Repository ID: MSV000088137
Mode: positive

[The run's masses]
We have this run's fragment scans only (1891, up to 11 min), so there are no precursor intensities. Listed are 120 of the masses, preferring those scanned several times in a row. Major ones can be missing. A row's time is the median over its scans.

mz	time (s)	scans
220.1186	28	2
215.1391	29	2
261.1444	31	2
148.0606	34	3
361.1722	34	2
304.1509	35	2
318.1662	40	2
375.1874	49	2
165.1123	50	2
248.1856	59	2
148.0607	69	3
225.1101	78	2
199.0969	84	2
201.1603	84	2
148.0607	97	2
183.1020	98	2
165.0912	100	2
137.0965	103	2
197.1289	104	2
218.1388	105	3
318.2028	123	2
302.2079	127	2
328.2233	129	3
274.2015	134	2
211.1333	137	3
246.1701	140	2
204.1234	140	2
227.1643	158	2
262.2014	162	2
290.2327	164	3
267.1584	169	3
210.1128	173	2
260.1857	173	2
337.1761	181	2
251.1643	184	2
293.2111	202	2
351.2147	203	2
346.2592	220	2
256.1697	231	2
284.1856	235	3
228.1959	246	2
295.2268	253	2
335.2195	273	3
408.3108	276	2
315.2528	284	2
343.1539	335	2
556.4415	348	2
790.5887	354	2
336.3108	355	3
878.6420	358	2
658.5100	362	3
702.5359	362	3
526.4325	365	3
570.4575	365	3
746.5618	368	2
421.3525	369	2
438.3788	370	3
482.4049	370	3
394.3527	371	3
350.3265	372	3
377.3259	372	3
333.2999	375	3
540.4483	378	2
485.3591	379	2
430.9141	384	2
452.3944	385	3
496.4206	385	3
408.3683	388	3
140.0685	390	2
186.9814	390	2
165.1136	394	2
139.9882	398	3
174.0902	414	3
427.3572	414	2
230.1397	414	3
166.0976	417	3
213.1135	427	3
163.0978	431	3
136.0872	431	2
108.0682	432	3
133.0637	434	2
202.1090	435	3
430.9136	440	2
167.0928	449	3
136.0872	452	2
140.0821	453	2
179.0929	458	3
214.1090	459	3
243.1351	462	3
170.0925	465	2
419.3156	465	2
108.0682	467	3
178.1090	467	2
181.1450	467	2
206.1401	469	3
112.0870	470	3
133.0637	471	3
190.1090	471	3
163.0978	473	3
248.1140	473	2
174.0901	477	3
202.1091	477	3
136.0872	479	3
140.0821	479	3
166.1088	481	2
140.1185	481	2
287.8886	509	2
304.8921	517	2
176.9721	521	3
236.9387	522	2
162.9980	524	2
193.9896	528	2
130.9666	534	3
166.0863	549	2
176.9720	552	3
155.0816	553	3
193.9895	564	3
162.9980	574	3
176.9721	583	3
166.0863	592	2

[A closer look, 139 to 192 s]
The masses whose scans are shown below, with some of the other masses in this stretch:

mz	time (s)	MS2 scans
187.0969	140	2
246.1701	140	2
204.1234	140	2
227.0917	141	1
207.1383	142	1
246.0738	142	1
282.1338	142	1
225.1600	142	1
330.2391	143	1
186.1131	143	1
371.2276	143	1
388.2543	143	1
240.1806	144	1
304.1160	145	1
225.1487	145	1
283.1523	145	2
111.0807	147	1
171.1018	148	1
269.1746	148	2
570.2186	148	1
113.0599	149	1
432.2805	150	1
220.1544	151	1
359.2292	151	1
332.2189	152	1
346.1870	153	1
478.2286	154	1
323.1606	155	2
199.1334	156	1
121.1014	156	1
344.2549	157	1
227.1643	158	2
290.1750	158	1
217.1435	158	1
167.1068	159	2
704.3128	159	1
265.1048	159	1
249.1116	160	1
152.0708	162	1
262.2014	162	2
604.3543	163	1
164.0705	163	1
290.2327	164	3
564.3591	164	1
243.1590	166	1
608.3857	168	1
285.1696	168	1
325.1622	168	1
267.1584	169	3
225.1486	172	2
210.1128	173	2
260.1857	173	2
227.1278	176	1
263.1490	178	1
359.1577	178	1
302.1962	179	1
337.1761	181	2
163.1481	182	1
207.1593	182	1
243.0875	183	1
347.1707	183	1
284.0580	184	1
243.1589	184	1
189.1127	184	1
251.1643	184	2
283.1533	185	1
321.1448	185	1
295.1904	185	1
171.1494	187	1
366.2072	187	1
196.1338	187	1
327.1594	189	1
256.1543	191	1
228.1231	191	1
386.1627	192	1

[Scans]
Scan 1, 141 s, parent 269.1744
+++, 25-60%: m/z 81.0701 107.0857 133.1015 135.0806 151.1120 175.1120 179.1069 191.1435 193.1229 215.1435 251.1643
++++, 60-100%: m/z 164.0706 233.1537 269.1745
Precursor loses H2O to 251.1643, 2 H2O to 233.1537, 3 H2O to 215.1435. Fragments with one fitting formula: 151.1120 C10H15O+, 135.0806 C9H11O+, 133.1015 C10H13+, 107.0857 C8H11+, 81.0701 C6H9+.

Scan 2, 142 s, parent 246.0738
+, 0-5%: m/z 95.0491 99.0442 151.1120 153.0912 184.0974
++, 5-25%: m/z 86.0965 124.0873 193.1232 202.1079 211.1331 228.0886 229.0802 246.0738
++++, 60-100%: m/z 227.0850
Ion formula C11H13NNaO4+; adduct and structure open. This ion alone may not settle the call. Some main peaks are unassigned, so the spectrum may be mixed.

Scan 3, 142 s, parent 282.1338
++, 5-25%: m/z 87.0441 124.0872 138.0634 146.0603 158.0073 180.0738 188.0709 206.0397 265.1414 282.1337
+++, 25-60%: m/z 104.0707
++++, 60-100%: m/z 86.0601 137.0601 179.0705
Ion formula C14H20NO5+; adduct and structure open. Estimated probability 1.00.
Peaks: 86.0601: C4H8NO+; 87.0441: C4H7O2+; 104.0707: C4H10NO2+; 137.0601: C8H9O2+; 146.0603: C9H8NO+; 179.0705: C10H11O3+; 188.0709: C11H10NO2+; 282.1337: C14H20NO5+ (precursor)

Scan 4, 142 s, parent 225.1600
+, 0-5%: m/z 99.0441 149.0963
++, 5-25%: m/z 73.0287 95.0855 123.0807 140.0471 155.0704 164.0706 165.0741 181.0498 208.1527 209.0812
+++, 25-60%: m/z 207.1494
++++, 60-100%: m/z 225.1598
C12H21N2O2+; most likely C12H20N2O2 as [M+H]+. No structure assigned.

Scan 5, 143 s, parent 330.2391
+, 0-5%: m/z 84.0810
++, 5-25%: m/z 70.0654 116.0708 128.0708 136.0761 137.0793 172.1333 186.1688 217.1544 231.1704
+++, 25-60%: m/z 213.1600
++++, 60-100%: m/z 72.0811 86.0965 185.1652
C16H32N3O4+; most likely C16H31N3O4 as [M+H]+. No structure assigned. Estimated probability 0.98.
Peaks: 70.0654: C4H8N+; 72.0811: C4H10N+; 84.0810: C5H10N+; 86.0965: C5H12N+; 116.0708: C5H10NO2+; 128.0708: C6H10NO2+; 136.0761: C8H10NO+; 172.1333: C9H18NO2+; 185.1652: C10H21N2O+; 213.1600: C11H21N2O2+; 217.1544: C10H21N2O3+; 231.1704: C11H23N2O3+ loss of C5H9NO
Candidates for C16H31N3O4 [M+H]+, with the chance of each: Leu-Val-Val, CC(C)CC(N)C(=O)NC(C(=O)NC(C(=O)O)C(C)C)C(C)C 0.11; Ile-Val-Val, CCC(C)C(N)C(=O)NC(C(=O)NC(C(=O)O)C(C)C)C(C)C 0.05; Val-Ile-Val, CCC(C)C(NC(=O)C(N)C(C)C)C(=O)NC(C(=O)O)C(C)C 0.05; Val-Leu-Val, CC(C)CC(NC(=O)C(N)C(C)C)C(=O)NC(C(=O)O)C(C)C 0.03; something else 0.76

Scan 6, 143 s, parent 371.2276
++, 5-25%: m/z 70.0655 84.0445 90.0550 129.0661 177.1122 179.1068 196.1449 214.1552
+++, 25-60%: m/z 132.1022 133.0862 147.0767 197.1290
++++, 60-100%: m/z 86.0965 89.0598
Fragments with one fitting formula: 147.0767 C5H11N2O3+, 133.0862 C6H13O3+, 132.1022 C6H14NO2+, 129.0661 C5H9N2O2+, 90.0550 C3H8NO2+, 89.0598 C4H9O2+, 86.0965 C5H12N+, 84.0445 C4H6NO+, 70.0655 C4H8N+. Possible markers: 133.0862 (polyethylene glycol unit), 89.0598 (polyethylene glycol unit), 86.0965 (leucine or isoleucine immonium).

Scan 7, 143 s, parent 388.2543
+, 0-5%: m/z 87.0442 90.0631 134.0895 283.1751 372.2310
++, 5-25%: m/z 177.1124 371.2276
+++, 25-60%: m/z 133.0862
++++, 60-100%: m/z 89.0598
Octaethylene glycol, OCCOCCOCCOCCOCCOCCOCCOCCO; C16H34O9, [M+NH4]+. No standard was run. Estimated probability 0.90.
Peaks: 89.0598: C4H9O2+ from *CCOCCO; 133.0862: C6H13O3+ from *CCOCCOCCO; 177.1124: C8H17O4+ from *CCOCCOCCOCCO; 371.2276: C16H35O9+ loss of NH3
Candidates for C16H34O9 [M+NH4]+, with the chance of each: Octaethylene glycol, OCCOCCOCCOCCOCCOCCOCCOCCO 0.90; something else 0.10

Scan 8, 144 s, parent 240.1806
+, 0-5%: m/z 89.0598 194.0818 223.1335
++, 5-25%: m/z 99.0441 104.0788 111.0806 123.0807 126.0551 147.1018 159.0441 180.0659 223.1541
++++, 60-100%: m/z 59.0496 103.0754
Likely Tetraglyme, COCCOCCOCCOCCOC (C10H22O5, [M+NH4]+). Estimated probability 0.77.
Peaks: 59.0496: C3H7O+; 99.0441: C5H7O2+; 103.0754: C5H11O2+ from *CCOCCOC; 111.0806: C7H11O+; 123.0807: C8H11O+; 147.1018: C7H15O3+ from *CCOCCOCCOC; 223.1541: C10H23O5+ loss of NH3
Candidates for C10H22O5 [M+NH4]+, with the chance of each: Tetraglyme, COCCOCCOCCOCCOC 0.77; something else 0.23

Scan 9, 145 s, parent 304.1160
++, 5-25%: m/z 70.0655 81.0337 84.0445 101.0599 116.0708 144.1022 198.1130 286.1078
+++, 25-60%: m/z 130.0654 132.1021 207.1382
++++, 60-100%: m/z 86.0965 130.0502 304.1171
Tentative composition C14H19NNaO5+. Estimated probability 0.53.
Peaks: 70.0655: C4H8N+; 81.0337: C5H5O+; 84.0445: C4H6NO+; 86.0965: C5H12N+; 101.0599: C5H9O2+; 116.0708: C5H10NO2+; 130.0502: C5H8NO3+; 130.0654: C9H8N+; 132.1021: C6H14NO2+; 144.1022: C7H14NO2+; 198.1130: C10H16NO3+; 207.1382: C13H19O2+ loss of CNNaO3; 304.1171: C14H19NNaO5+ (precursor)

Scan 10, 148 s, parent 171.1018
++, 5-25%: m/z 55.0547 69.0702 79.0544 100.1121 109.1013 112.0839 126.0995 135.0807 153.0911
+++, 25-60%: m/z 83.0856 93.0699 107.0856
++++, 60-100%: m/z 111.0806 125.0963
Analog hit: 6-[(2Z)-pent-2-en-1-yl]oxan-2-one | CCC=CCC1CCCC(=O)O1 | [M+H]+ | delta +1.9793 | +O -CH2. (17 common, 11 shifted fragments) Formula C9H14O3, [M+H]+. The link is tentative.
Peaks: 55.0547: C4H7+; 69.0702: C5H9+; 79.0544: C6H7+ loss of C3H8O3; 83.0856: C6H11+ loss of C3H4O3; 93.0699: C7H9+ loss of C2H6O3; 107.0856: C8H11+ loss of CH2O2 + H2O; 109.1013: C8H13+ loss of CH2O3; 111.0806: C7H11O+ loss of C2H4O2; 125.0963: C8H13O+ loss of CH2O2; 135.0807: C9H11O+ loss of 2 H2O; 153.0911: C9H13O2+ loss of H2O

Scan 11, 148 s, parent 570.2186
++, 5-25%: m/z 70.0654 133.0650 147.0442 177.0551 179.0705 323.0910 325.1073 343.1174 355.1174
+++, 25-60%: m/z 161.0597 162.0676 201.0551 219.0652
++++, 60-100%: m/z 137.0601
C26H36NO13+; most likely C26H32O13 as [M+NH4]+. No structure assigned. Estimated probability 0.96.
Peaks: 133.0650: C9H9O+; 137.0601: C8H9O2+; 147.0442: C9H7O2+; 161.0597: C10H9O2+; 162.0676: C10H10O2+•; 177.0551: C10H9O3+; 179.0705: C10H11O3+; 201.0551: C12H9O3+; 219.0652: C12H11O4+; 343.1174: C19H19O6+
Candidates for C26H32O13 [M+NH4]+, with the chance of each: COc1cc(C=CC(=O)O)ccc1OC(CO)C(O)c1ccc(OC2OC(CO)C(O)C(O)C2O)c(OC)c1 0.08; COc1cc(C(OC2OC(CO)C(O)C(O)C2O)C(CO)Oc2ccc(C=CC(=O)O)cc2OC)ccc1O (in silico) 0.05; something else 0.87

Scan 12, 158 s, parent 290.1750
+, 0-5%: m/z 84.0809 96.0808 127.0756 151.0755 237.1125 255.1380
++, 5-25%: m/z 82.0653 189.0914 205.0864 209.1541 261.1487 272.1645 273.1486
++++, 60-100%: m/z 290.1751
Ion formula C17H24NO3+; adduct and structure open. Estimated probability 1.00.
Peaks: 82.0653: C5H8N+; 84.0809: C5H10N+; 96.0808: C6H10N+; 127.0756: C7H11O2+; 151.0755: C9H11O2+; 189.0914: C12H13O2+; 205.0864: C12H13O3+ loss of C5H11N; 209.1541: C13H21O2+ loss of C4H3NO; 255.1380: C17H19O2+ loss of H2O + NH3; 261.1487: C16H21O3+ loss of CH3N; 272.1645: C17H22NO2+ loss of H2O; 273.1486: C17H21O3+ loss of NH3; 290.1751: C17H24NO3+ (precursor)

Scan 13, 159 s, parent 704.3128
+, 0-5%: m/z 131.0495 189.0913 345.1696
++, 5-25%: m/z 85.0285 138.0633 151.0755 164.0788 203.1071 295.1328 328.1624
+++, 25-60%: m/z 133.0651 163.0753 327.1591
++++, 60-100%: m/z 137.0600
C32H50NO16+; most likely C32H46O16 as [M+NH4]+. No structure assigned. Estimated probability 0.98. Class: Lignan glycosides.
Peaks: 85.0285: C4H5O2+; 131.0495: C9H7O+; 133.0651: C9H9O+; 137.0600: C8H9O2+; 151.0755: C9H11O2+; 163.0753: C10H11O2+; 189.0913: C12H13O2+; 203.1071: C13H15O2+; 295.1328: C19H19O3+; 327.1591: C20H23O4+; 345.1696: C20H25O5+

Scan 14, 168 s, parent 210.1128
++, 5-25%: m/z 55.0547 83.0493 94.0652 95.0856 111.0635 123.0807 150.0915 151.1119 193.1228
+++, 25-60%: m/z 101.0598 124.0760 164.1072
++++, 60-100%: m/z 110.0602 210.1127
Ion formula C11H16NO3+; adduct and structure open. Estimated probability 0.96.
Peaks: 55.0547: C4H7+; 83.0493: C5H7O+; 94.0652: C6H8N+; 95.0856: C7H11+; 101.0598: C5H9O2+; 110.0602: C6H8NO+; 123.0807: C8H11O+ loss of C3H5NO2; 124.0760: C7H10NO+ loss of C4H6O2; 150.0915: C9H12NO+ loss of C2H4O2; 151.1119: C10H15O+ loss of CHNO2; 164.1072: C10H14NO+ loss of CH2O2; 210.1127: C11H16NO3+ (precursor)

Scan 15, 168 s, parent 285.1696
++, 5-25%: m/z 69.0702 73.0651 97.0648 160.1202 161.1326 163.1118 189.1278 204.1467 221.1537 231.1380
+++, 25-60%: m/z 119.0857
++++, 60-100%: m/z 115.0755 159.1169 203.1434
Ion formula C15H25O5+; adduct and structure open. Estimated probability 0.99.
Peaks: 69.0702: C5H9+; 73.0651: C4H9O+; 97.0648: C6H9O+; 115.0755: C6H11O2+; 119.0857: C9H11+; 159.1169: C12H15+; 161.1326: C12H17+; 163.1118: C11H15O+; 189.1278: C13H17O+; 203.1434: C14H19O+; 221.1537: C14H21O2+ loss of CH2O2 + H2O; 231.1380: C15H19O2+ loss of 3 H2O

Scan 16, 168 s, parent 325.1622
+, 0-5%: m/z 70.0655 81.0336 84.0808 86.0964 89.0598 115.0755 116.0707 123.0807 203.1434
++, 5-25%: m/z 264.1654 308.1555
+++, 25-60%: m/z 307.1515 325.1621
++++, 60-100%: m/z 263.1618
C15H26NaO6+; most likely C15H26O6 as [M+Na]+. No structure assigned. Estimated probability 0.94.
Peaks: 89.0598: C4H9O2+; 263.1618: C14H24NaO3+ loss of CH2O3; 307.1515: C15H24NaO5+ loss of H2O; 325.1621: C15H26NaO6+ (precursor)

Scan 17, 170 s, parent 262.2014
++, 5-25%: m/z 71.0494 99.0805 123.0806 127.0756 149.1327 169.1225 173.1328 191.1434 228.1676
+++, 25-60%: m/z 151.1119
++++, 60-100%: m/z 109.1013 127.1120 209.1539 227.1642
C13H28NO4+; most likely C13H24O4 as [M+NH4]+. No structure assigned. Estimated probability 0.99.
Peaks: 71.0494: C4H7O+; 99.0805: C6H11O+; 109.1013: C8H13+; 123.0806: C8H11O+; 127.0756: C7H11O2+; 127.1120: C8H15O+; 149.1327: C11H17+; 151.1119: C10H15O+; 169.1225: C10H17O2+; 173.1328: C13H17+; 191.1434: C13H19O+; 209.1539: C13H21O2+ loss of 2 H2O + NH3; 227.1642: C13H23O3+ loss of H2O + NH3
Candidates for C13H24O4 [M+NH4]+, with the chance of each: CC(=O)CCC(O)C1(C)CCC(C(C)(C)O)O1 0.11; something else 0.89

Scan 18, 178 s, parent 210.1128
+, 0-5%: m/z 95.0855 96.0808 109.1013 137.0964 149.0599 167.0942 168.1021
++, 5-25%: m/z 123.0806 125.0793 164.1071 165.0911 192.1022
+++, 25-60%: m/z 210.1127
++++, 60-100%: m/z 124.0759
C11H16NO3+; most likely C11H15NO3 as [M+H]+. No structure assigned. Estimated probability 0.77.
Peaks: 95.0855: C7H11+; 123.0806: C8H11O+ loss of C3H5NO2; 124.0759: C7H10NO+ loss of C4H6O2; 164.1071: C10H14NO+ loss of CH2O2; 165.0911: C10H13O2+ loss of CH3NO; 168.1021: C9H14NO2+ loss of C2H2O; 192.1022: C11H14NO2+ loss of H2O; 210.1127: C11H16NO3+ (precursor)

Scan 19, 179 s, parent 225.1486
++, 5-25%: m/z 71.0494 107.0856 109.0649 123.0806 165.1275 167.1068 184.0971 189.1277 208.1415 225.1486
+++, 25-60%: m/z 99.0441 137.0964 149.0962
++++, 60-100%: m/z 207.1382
Ion formula C13H21O3+; adduct and structure open. Estimated probability 1.00.
Peaks: 71.0494: C4H7O+; 99.0441: C5H7O2+; 107.0856: C8H11+; 109.0649: C7H9O+; 123.0806: C8H11O+; 137.0964: C9H13O+ loss of C4H8O2; 149.0962: C10H13O+ loss of C3H8O2; 165.1275: C11H17O+ loss of C2H4O2; 167.1068: C10H15O2+ loss of C3H6O; 189.1277: C13H17O+ loss of 2 H2O; 207.1382: C13H19O2+ loss of H2O; 225.1486: C13H21O3+ (precursor)

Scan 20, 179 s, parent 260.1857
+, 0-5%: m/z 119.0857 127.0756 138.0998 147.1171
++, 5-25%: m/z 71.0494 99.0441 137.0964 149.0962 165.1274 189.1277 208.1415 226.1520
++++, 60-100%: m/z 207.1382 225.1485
C13H26NO4+; most likely C13H22O4 as [M+NH4]+. No structure assigned. Estimated probability 0.99.
Peaks: 71.0494: C4H7O+; 99.0441: C5H7O2+; 127.0756: C7H11O2+; 137.0964: C9H13O+; 147.1171: C11H15+; 149.0962: C10H13O+; 165.1274: C11H17O+; 189.1277: C13H17O+; 207.1382: C13H19O2+ loss of 2 H2O + NH3; 225.1485: C13H21O3+ loss of H2O + NH3

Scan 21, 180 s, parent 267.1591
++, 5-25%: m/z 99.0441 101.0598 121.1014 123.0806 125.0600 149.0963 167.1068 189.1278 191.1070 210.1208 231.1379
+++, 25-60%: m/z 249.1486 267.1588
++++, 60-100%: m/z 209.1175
Ion formula C15H23O4+; adduct and structure open. Estimated probability 1.00.
Peaks: 99.0441: C5H7O2+; 101.0598: C5H9O2+; 121.1014: C9H13+; 123.0806: C8H11O+; 125.0600: C7H9O2+; 149.0963: C10H13O+; 167.1068: C10H15O2+; 189.1278: C13H17O+ loss of C2H6O3; 191.1070: C12H15O2+ loss of C3H8O2; 209.1175: C12H17O3+ loss of C3H6O; 231.1379: C15H19O2+ loss of 2 H2O; 249.1486: C15H21O3+ loss of H2O; 267.1588: C15H23O4+ (precursor)

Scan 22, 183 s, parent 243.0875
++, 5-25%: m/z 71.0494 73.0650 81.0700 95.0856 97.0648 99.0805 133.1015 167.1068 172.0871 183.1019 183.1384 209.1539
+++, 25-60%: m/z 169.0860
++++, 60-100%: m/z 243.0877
Tentative composition C12H11N4O2+. A better scan would help confirm this.

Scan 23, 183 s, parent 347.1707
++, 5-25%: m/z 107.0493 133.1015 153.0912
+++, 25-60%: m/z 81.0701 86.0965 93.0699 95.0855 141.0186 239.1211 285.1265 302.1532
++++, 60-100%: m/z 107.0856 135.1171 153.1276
Fragments with one fitting formula: 153.1276 C10H17O+, 153.0912 C9H13O2+, 141.0186 C6H5O4+, 135.1171 C10H15+, 133.1015 C10H13+, 107.0856 C8H11+, 107.0493 C7H7O+, 95.0855 C7H11+, 93.0699 C7H9+, 86.0965 C5H12N+, 81.0701 C6H9+. Possible markers: 86.0965 (leucine or isoleucine immonium).

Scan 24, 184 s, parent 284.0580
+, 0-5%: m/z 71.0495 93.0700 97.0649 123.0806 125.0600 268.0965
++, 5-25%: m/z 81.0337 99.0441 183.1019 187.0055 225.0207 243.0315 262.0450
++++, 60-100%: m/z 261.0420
Fragments with one fitting formula: 99.0441 C5H7O2+, 81.0337 C5H5O+.

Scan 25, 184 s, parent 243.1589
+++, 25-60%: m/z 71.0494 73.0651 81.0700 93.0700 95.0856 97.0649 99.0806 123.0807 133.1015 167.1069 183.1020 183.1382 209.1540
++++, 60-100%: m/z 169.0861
Precursor loses C2H4O2 to 183.1382. Fragments with one fitting formula: 123.0807 C8H11O+, 99.0806 C6H11O+, 97.0649 C6H9O+, 95.0856 C7H11+, 93.0700 C7H9+, 81.0700 C6H9+, 73.0651 C4H9O+, 71.0494 C4H7O+.

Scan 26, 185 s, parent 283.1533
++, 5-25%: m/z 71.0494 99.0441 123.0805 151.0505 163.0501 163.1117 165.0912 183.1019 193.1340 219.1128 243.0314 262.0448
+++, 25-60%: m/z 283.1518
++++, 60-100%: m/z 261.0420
Tentative composition C15H23O5+. A better scan would help confirm this. Some main peaks are unassigned, so the spectrum may be mixed.

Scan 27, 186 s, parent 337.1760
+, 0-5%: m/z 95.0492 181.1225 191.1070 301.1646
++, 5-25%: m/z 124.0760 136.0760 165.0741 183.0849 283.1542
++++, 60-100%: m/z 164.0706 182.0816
Ion formula C17H25N2O5+; adduct and structure open. This ion alone may not settle the call. Estimated probability 0.94.
Peaks: 124.0760: C7H10NO+; 136.0760: C8H10NO+; 164.0706: C9H10NO2+; 182.0816: C9H12NO3+; 283.1542: C15H23O5+ loss of C2H2N2

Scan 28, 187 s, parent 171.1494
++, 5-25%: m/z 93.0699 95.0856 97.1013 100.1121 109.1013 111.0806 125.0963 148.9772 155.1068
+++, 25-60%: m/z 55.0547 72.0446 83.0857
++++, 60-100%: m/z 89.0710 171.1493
C9H19N2O+; most likely C9H18N2O as [M+H]+. No structure assigned. Estimated probability 0.80.
Peaks: 55.0547: C4H7+; 72.0446: C3H6NO+ loss of C6H13N; 83.0857: C6H11+ loss of C3H8N2O; 89.0710: C3H9N2O+ loss of C6H10; 93.0699: C7H9+; 95.0856: C7H11+ loss of C2H8N2O; 97.1013: C7H13+ loss of C2H6N2O; 100.1121: C6H14N+ loss of C3H5NO; 109.1013: C8H13+ loss of CH6N2O; 111.0806: C7H11O+ loss of C2H8N2; 125.0963: C8H13O+ loss of CH6N2; 171.1493: C9H19N2O+ (precursor)

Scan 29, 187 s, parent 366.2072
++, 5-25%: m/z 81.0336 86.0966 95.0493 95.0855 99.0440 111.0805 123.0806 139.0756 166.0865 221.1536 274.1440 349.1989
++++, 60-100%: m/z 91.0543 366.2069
Ion formula C23H28NO3+; adduct and structure open. Estimated probability 0.93. Class: Piperidines. A better scan would help confirm this.
Peaks: 81.0336: C5H5O+; 86.0966: C5H12N+; 91.0543: C7H7+; 95.0493: C6H7O+; 95.0855: C7H11+; 99.0440: C5H7O2+; 111.0805: C7H11O+; 123.0806: C8H11O+; 139.0756: C8H11O2+; 166.0865: C9H12NO2+; 221.1536: C14H21O2+; 274.1440: C16H20NO3+ loss of C7H8; 366.2069: C23H28NO3+ (precursor)

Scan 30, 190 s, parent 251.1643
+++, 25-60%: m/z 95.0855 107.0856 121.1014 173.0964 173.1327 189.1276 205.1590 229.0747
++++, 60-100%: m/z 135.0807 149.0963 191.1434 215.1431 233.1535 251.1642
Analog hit: 5-hydroxyculmorin | CC1(C)C(O)CCC2(C)C3C(O)CC2(C)C(O)C31 | [M+H-H2O]+ | delta +13.9793 | +O -H2. 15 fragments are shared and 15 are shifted. Ion formula C15H23O3+. Treat the relationship as a lead only.
Peaks: 95.0855: C7H11+; 107.0856: C8H11+; 121.1014: C9H13+; 135.0807: C9H11O+; 149.0963: C10H13O+; 173.0964: C12H13O+; 173.1327: C13H17+ loss of C2H6O3; 189.1276: C13H17O+ loss of C2H6O2; 191.1434: C13H19O+ loss of C2H4O2; 205.1590: C14H21O+ loss of CH2O2; 215.1431: C15H19O+ loss of 2 H2O; 233.1535: C15H21O2+ loss of H2O; 251.1642: C15H23O3+ (precursor)

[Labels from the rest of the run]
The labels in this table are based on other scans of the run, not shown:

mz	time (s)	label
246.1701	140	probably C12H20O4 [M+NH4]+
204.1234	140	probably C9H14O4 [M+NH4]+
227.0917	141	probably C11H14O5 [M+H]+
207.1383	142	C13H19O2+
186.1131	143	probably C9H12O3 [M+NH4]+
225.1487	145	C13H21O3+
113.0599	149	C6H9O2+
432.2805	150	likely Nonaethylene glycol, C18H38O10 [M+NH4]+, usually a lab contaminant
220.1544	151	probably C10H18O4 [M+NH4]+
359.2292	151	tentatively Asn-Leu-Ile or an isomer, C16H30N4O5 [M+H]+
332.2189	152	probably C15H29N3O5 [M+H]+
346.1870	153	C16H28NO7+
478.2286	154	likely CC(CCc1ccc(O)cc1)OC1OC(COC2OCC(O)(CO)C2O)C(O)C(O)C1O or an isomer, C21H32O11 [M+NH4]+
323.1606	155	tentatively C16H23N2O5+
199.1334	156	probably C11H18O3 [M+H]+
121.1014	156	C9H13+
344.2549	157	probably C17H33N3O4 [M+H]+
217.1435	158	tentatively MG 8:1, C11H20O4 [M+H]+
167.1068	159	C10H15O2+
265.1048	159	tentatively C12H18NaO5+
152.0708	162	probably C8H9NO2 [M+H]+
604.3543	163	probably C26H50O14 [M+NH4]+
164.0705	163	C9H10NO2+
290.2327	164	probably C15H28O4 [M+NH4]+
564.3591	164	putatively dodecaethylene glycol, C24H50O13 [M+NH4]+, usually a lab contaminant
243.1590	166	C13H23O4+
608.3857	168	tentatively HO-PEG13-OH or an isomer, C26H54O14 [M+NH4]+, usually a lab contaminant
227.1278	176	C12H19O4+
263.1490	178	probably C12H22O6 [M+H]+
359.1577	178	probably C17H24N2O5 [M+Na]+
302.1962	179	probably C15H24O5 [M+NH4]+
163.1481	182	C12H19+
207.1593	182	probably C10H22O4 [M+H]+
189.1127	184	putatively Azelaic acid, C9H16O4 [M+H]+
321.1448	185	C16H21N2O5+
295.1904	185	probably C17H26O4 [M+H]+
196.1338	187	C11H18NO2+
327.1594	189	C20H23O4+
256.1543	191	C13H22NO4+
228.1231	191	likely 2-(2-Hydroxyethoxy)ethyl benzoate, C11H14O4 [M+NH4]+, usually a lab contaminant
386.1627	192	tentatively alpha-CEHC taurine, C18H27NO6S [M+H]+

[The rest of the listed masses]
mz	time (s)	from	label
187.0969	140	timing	probably [M+H]+ of the molecule that gives 204.1234 (C9H14O4)
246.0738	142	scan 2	probably C11H13NNaO4+ (the spectrum may be mixed)
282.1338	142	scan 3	C14H20NO5+
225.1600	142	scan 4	probably C12H20N2O2 [M+H]+
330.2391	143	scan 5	probably C16H31N3O4 [M+H]+
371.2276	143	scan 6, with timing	probably [M+H]+ of the molecule that gives 388.2543 (Octaethylene glycol), usually a lab contaminant
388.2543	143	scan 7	Octaethylene glycol, C16H34O9 [M+NH4]+, usually a lab contaminant
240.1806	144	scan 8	likely Tetraglyme, C10H22O5 [M+NH4]+, usually a lab contaminant
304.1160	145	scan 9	tentatively C14H19NNaO5+
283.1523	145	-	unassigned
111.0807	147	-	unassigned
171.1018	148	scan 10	probably C9H14O3 [M+H]+
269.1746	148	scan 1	unassigned
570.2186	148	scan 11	probably C26H32O13 [M+NH4]+
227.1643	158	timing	probably [M+H-H2O]+ of the molecule that gives 262.2014 (C13H24O4)
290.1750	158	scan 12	C17H24NO3+
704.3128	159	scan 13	probably C32H46O16 [M+NH4]+
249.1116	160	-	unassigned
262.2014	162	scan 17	probably C13H24O4 [M+NH4]+
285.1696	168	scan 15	C15H25O5+
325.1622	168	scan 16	probably C15H26O6 [M+Na]+
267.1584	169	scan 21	C15H23O4+
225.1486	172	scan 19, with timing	probably [M+H-H2O]+ of the molecule that gives 260.1857 (C13H22O4)
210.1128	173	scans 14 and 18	probably C11H15NO3 [M+H]+
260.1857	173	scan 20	probably C13H22O4 [M+NH4]+
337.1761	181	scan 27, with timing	probably [M+H]+ of the molecule that gives 359.1577 (C17H24N2O5)
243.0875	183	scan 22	tentatively C12H11N4O2+
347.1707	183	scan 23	unassigned
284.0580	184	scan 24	unassigned
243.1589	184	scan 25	unassigned
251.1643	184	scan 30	C15H23O3+
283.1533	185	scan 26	tentatively C15H23O5+ (the spectrum may be mixed)
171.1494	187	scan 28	probably C9H18N2O [M+H]+
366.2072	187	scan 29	probably C23H28NO3+

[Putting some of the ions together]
- At 140 s, 2 masses probably come from one molecule, C9H14O4: 204.1234 [M+NH4]+ and 187.0969 [M+H]+.
- At 143 s, 2 masses probably come from one molecule, Octaethylene glycol (C16H34O9), usually a lab contaminant: 388.2543 [M+NH4]+ and 371.2276 [M+H]+.
- At 162 s, 2 masses probably come from one molecule, C13H24O4: 262.2014 [M+NH4]+ and 227.1643 [M+H-H2O]+.
- At 173 s, 2 masses probably come from one molecule, C13H22O4: 260.1857 [M+NH4]+ and 225.1486 [M+H-H2O]+.
- At 178 s, 2 masses probably come from one molecule, C17H24N2O5: 359.1577 [M+Na]+ and 337.1761 [M+H]+.